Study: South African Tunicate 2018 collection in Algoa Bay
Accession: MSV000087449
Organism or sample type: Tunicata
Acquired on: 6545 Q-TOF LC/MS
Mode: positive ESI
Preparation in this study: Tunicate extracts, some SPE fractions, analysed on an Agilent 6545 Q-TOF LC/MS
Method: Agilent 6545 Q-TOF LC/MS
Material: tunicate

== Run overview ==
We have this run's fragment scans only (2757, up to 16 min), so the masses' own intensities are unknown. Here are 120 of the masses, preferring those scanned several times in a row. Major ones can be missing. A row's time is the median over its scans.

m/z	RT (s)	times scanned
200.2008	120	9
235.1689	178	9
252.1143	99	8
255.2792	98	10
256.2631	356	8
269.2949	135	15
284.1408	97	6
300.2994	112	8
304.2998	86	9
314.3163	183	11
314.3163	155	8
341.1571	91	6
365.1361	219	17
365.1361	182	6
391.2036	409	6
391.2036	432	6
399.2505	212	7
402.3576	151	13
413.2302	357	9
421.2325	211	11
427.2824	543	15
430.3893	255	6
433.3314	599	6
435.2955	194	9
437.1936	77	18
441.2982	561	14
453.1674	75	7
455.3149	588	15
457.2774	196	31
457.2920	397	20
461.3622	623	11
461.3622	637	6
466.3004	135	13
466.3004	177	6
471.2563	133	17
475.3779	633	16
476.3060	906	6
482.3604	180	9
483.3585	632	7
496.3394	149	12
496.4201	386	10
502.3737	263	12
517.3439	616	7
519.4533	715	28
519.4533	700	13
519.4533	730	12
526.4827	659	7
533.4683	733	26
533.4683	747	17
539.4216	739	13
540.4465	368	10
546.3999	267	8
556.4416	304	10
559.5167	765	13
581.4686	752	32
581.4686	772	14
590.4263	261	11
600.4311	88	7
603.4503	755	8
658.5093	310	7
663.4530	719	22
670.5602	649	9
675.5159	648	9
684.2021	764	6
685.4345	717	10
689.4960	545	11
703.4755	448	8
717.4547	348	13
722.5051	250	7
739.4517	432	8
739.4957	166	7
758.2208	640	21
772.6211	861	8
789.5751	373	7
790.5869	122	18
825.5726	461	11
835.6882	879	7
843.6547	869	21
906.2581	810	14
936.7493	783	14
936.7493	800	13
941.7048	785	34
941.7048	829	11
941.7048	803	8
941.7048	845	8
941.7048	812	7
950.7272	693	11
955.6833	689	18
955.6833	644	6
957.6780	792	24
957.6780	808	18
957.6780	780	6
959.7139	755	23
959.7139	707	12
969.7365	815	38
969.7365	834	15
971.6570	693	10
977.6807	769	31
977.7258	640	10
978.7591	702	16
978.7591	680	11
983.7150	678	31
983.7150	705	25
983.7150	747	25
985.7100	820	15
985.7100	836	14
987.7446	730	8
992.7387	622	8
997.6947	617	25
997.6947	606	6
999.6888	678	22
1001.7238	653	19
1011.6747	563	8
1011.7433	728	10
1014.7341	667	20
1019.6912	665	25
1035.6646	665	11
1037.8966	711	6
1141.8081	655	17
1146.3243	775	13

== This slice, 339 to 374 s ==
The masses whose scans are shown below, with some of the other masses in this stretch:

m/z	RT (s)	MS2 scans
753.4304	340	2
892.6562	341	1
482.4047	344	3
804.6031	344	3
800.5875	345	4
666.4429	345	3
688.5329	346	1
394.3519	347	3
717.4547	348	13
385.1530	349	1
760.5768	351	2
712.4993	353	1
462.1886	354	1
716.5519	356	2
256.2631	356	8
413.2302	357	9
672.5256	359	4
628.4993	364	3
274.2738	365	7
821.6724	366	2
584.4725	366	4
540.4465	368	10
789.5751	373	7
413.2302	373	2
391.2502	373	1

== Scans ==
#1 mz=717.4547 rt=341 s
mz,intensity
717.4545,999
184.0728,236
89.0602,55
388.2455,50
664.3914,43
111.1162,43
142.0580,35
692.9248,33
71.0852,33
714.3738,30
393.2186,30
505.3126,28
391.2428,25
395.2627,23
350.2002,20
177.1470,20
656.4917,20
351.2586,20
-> Small ions: 111.1162 C8H15+, 89.0602 C4H9O2+, 71.0852 C5H11+. Commonly read as 89.0602 (polyethylene glycol unit), though other structures fit.

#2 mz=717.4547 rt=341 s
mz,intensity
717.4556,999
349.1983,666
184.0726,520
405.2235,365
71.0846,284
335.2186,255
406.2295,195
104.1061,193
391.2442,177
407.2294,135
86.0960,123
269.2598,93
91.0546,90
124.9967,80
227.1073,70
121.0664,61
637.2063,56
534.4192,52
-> Small ions: 104.1061 C5H14NO+, 91.0546 C7H7+, 86.0960 C5H12N+, 71.0846 C5H11+. Commonly read as 104.1061 (choline), though other structures fit.

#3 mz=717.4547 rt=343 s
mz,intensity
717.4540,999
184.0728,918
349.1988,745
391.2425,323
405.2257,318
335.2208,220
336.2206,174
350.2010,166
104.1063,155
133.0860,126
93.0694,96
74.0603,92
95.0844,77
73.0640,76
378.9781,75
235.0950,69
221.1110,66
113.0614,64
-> Small ions: 133.0860 C6H13O3+, 104.1063 C5H14NO+, 93.0694 C7H9+, 74.0603 C3H8NO+. Commonly read as 104.1063 (choline), though other structures fit.

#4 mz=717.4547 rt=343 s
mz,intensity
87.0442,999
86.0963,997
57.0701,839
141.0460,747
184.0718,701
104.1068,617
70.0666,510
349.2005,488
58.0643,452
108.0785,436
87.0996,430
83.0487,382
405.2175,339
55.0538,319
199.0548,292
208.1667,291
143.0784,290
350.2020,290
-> Small ions: 104.1068 C5H14NO+, 87.0442 C4H7O2+, 86.0963 C5H12N+, 58.0643 C3H8N+, 57.0701 C4H9+, 55.0538 C4H7+. Commonly read as 104.1068 (choline), though other structures fit.

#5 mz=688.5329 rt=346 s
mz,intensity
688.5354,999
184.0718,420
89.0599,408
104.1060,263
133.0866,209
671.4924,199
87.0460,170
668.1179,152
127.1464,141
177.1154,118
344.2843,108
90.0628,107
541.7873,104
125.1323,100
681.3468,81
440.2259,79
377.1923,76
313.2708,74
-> Small ions: 133.0866 C6H13O3+, 125.1323 C9H17+, 89.0599 C4H9O2+. Commonly read as 133.0866 (polyethylene glycol unit), 89.0599 (polyethylene glycol unit), though other structures fit.

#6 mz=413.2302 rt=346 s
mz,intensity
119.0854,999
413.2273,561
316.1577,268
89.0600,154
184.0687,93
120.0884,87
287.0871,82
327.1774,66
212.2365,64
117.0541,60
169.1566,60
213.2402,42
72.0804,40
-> Tentative composition C23H34NaO5+. This scan alone may not settle the call. (p = 0.78).
Candidates for C23H34O5 [M+Na]+, with the chance of each: ALFADOLONE (aDOLONE) ACETATE, BP STANDARD, CC(=O)OCC(=O)C1CCC2C3CCC4CC(O)CCC4(C)C3C(=O)CC12C, p=0.15; none of these, p=0.85
Peaks: 413.2273 precursor; 119.0854 C9H11+; 117.0541 C5H9O3+

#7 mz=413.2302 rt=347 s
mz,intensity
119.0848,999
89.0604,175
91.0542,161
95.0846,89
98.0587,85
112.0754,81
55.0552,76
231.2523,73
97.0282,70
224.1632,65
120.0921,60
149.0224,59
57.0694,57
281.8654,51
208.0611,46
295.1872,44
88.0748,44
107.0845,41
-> Tentative composition C23H34NaO5+. This scan alone may not settle the call. (p = 0.78).
Candidates for C23H34O5 [M+Na]+, with the chance of each: ALFADOLONE (aDOLONE) ACETATE, BP STANDARD, CC(=O)OCC(=O)C1CCC2C3CCC4CC(O)CCC4(C)C3C(=O)CC12C, p=0.15; none of these, p=0.85
Peaks: 295.1872 C15H28NaO4+; 149.0224 C8H5O3+; 119.0848 C9H11+; 107.0845 C8H11+; 97.0282 C5H5O2+; 95.0846 C7H11+; 91.0542 C7H7+; 57.0694 C4H9+; 55.0552 C4H7+

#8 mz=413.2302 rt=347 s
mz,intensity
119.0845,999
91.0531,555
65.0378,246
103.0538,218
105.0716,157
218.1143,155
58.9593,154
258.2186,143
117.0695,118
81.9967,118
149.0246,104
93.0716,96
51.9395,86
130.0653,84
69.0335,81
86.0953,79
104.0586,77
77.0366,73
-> Tentative composition C23H34NaO5+. This scan alone may not settle the call. (p = 0.78).
Candidates for C23H34O5 [M+Na]+, with the chance of each: ALFADOLONE (aDOLONE) ACETATE, BP STANDARD, CC(=O)OCC(=O)C1CCC2C3CCC4CC(O)CCC4(C)C3C(=O)CC12C, p=0.15; none of these, p=0.85
Peaks: 119.0845 C9H11+; 117.0695 C9H9+; 103.0538 C8H7+; 69.0335 C4H5O+; 65.0378 C5H5+

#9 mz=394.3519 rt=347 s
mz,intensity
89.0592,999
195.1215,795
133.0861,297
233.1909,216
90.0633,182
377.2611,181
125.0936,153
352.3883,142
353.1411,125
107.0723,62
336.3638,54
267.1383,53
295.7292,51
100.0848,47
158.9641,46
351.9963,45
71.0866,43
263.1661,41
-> Ion C21H48NO5+, likely [M+NH4]+ of C21H44O5; structure open. (p = 0.88). Class: Organooxygen compounds. This scan alone may not settle the call.
Candidates for C21H44O5 [M+NH4]+, with the chance of each: 2-[2-[2-(2-tridecoxyethoxy)ethoxy]ethoxy]ethanol, CCCCCCCCCCCCCOCCOCCOCCOCCO, p=0.10; 2-[2-[2-(2-tridecan-7-yloxyethoxy)ethoxy]ethoxy]ethanol, CCCCCCC(CCCCCC)OCCOCCOCCOCCO, p=0.05; CCCCCCCCCCCC(C)OCCOCCOCCOCCO (in silico), p=0.04; none of these, p=0.81
Peaks: 195.1215 C8H19O5+

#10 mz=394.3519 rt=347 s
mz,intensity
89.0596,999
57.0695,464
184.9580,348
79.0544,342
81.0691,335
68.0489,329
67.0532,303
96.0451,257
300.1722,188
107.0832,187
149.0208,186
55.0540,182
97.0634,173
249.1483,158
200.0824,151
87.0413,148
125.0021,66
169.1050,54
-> Composition C21H48NO5+; not identified further. (p = 0.95). Class: Organooxygen compounds. This scan alone may not settle the call.
Peaks: 81.0691 C6H9+; 79.0544 C6H7+; 67.0532 C5H7+; 57.0695 C4H9+; 55.0540 C4H7+

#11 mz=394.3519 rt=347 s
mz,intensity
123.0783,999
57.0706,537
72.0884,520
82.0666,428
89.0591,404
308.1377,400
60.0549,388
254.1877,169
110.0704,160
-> Tentative composition C21H48NO5+. This scan alone may not settle the call. Much of the strong signal is not assigned to this ion.

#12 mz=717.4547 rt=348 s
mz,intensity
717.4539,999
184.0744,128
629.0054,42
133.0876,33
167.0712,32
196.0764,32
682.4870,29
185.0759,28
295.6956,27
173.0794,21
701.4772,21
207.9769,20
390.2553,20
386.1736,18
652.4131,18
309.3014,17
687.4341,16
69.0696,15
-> Small ions: 69.0696 C5H9+.

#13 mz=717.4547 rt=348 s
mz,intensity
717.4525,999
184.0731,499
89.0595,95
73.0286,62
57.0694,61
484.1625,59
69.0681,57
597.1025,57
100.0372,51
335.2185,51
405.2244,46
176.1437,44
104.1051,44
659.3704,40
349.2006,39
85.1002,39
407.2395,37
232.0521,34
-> Small ions: 89.0595 C4H9O2+, 85.1002 C6H13+, 73.0286 C3H5O2+, 57.0694 C4H9+. Commonly read as 89.0595 (polyethylene glycol unit), though other structures fit.

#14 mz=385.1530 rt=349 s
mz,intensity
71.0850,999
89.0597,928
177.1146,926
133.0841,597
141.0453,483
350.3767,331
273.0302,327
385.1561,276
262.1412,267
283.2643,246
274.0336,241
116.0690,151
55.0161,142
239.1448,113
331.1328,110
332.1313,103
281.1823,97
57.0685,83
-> Small ions: 89.0597 C4H9O2+, 71.0850 C5H11+. Commonly read as 89.0597 (polyethylene glycol unit), though other structures fit.

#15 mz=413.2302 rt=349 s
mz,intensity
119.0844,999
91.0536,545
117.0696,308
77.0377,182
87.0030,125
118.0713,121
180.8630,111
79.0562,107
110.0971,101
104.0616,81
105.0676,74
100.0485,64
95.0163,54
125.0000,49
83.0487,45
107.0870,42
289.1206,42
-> Tentative composition C23H34NaO5+.

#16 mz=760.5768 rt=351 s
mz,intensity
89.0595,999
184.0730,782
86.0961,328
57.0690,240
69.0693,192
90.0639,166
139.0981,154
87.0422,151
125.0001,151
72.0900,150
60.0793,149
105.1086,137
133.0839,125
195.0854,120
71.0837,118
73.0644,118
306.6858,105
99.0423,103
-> Small ions: 89.0595 C4H9O2+, 86.0961 C5H12N+, 69.0693 C5H9+, 57.0690 C4H9+. Commonly read as 89.0595 (polyethylene glycol unit), though other structures fit.

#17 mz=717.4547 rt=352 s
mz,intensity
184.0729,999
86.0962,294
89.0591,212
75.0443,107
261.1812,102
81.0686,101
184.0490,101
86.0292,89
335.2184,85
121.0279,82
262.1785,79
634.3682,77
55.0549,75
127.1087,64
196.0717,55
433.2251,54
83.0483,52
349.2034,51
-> Small ions: 89.0591 C4H9O2+, 86.0962 C5H12N+, 75.0443 C3H7O2+, 55.0549 C4H7+. Commonly read as 89.0591 (polyethylene glycol unit), though other structures fit.

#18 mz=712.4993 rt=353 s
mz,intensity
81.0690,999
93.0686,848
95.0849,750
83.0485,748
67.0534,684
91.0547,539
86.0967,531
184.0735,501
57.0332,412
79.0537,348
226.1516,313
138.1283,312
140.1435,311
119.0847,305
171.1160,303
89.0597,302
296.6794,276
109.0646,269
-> Small ions: 171.1160 C13H15+, 140.1435 C9H18N+, 138.1283 C9H16N+, 119.0847 C9H11+, 95.0849 C7H11+, 91.0547 C7H7+, 89.0597 C4H9O2+, 86.0967 C5H12N+, 81.0690 C6H9+, 79.0537 C6H7+, 67.0534 C5H7+, 57.0332 C3H5O+. Commonly read as 91.0547 (benzyl or tropylium), 89.0597 (polyethylene glycol unit), though other structures fit.

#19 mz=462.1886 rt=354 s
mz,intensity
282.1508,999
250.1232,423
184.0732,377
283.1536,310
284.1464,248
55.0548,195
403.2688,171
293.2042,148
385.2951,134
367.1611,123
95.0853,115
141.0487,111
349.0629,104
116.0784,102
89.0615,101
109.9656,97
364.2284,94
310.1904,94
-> Small ions: 95.0853 C7H11+, 55.0548 C4H7+.

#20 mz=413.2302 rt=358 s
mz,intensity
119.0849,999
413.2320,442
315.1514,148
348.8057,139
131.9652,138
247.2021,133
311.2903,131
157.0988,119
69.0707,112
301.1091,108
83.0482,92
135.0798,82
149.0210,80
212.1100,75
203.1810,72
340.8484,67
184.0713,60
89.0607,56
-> Tentative composition C23H34NaO5+. (p = 0.60).
Peaks: 413.2320 precursor; 247.2021 C15H28NaO+; 149.0210 C6H6NaO3+; 135.0798 C9H11O+; 119.0849 C9H11+; 83.0482 C5H7O+; 69.0707 C5H9+

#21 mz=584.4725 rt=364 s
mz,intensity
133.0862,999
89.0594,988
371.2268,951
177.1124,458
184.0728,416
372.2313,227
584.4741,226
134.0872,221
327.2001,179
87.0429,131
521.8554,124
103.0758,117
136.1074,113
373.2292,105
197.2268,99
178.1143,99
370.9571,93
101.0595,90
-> Small ions: 133.0862 C6H13O3+, 103.0758 C5H11O2+, 89.0594 C4H9O2+. Commonly read as 133.0862 (polyethylene glycol unit), 89.0594 (polyethylene glycol unit), though other structures fit.

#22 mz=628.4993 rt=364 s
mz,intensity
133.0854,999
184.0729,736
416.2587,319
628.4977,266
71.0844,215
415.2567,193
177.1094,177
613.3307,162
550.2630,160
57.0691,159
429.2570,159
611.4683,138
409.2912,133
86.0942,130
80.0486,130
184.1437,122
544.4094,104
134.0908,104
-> Small ions: 80.0486 C5H6N+, 57.0691 C4H9+.

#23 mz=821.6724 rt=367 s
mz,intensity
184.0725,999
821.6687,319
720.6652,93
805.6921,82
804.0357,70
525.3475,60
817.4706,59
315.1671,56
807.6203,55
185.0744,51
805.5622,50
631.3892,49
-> Tentative composition C45H94N2O8P+. (p = 0.85). Class: Glycerophospholipids.
Peaks: 821.6687 precursor; 720.6652 C42H91NO5P+; 315.1671 C11H28N2O6P+

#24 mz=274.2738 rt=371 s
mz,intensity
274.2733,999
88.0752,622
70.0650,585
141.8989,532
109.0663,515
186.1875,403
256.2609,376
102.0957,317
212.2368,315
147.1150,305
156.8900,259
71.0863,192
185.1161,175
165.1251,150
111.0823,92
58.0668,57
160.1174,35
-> [M+H]+ of C16H35NO2; a weak lead is Lauryldiethanolamine, CCCCCCCCCCCCN(CCO)CCO or something close to it.

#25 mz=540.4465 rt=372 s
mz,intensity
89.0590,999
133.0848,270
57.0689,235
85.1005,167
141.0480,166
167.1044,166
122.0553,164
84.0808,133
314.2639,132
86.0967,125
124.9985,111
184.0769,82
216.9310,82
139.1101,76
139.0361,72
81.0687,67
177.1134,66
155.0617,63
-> Tentative composition C28H62NO8+. (p = 0.64).
Candidates for C28H58O8 [M+NH4]+, with the chance of each: CCCCCCCCCCCCCCOCCOCCOCCOCCOCCOCCOCCO, p=0.29; none of these, p=0.71
Peaks: 85.1005 C6H13+; 57.0689 C4H9+

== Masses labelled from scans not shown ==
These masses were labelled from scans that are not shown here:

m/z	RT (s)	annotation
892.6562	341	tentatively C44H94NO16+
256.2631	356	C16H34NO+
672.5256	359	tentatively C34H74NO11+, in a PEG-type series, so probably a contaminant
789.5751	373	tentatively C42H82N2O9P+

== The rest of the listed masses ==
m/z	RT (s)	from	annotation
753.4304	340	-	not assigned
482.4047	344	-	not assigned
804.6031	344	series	likely an ethoxylated polymer, in a series with steps of C2H4O
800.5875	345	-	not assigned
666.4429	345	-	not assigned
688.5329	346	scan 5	not assigned
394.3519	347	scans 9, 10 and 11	probably C21H44O5 [M+NH4]+
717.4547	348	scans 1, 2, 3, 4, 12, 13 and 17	not assigned
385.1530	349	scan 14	not assigned
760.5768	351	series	likely an ethoxylated polymer, in a series with steps of C2H4O
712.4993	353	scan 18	not assigned
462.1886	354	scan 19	not assigned
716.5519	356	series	likely an ethoxylated polymer, in a series with steps of C2H4O
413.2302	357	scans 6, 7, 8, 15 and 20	tentatively C23H34NaO5+
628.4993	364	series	likely an ethoxylated polymer, in a series with steps of C2H4O
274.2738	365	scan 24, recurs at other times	tentatively Lauryldiethanolamine or an isomer, C16H35NO2 [M+H]+, usually a lab contaminant (perhaps background, or a peak's tail)
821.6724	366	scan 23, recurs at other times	tentatively C45H94N2O8P+ (perhaps background, or a peak's tail)
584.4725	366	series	likely an ethoxylated polymer, in a series with steps of C2H4O
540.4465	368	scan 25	tentatively C28H62NO8+, in a PEG-type series, so probably a contaminant
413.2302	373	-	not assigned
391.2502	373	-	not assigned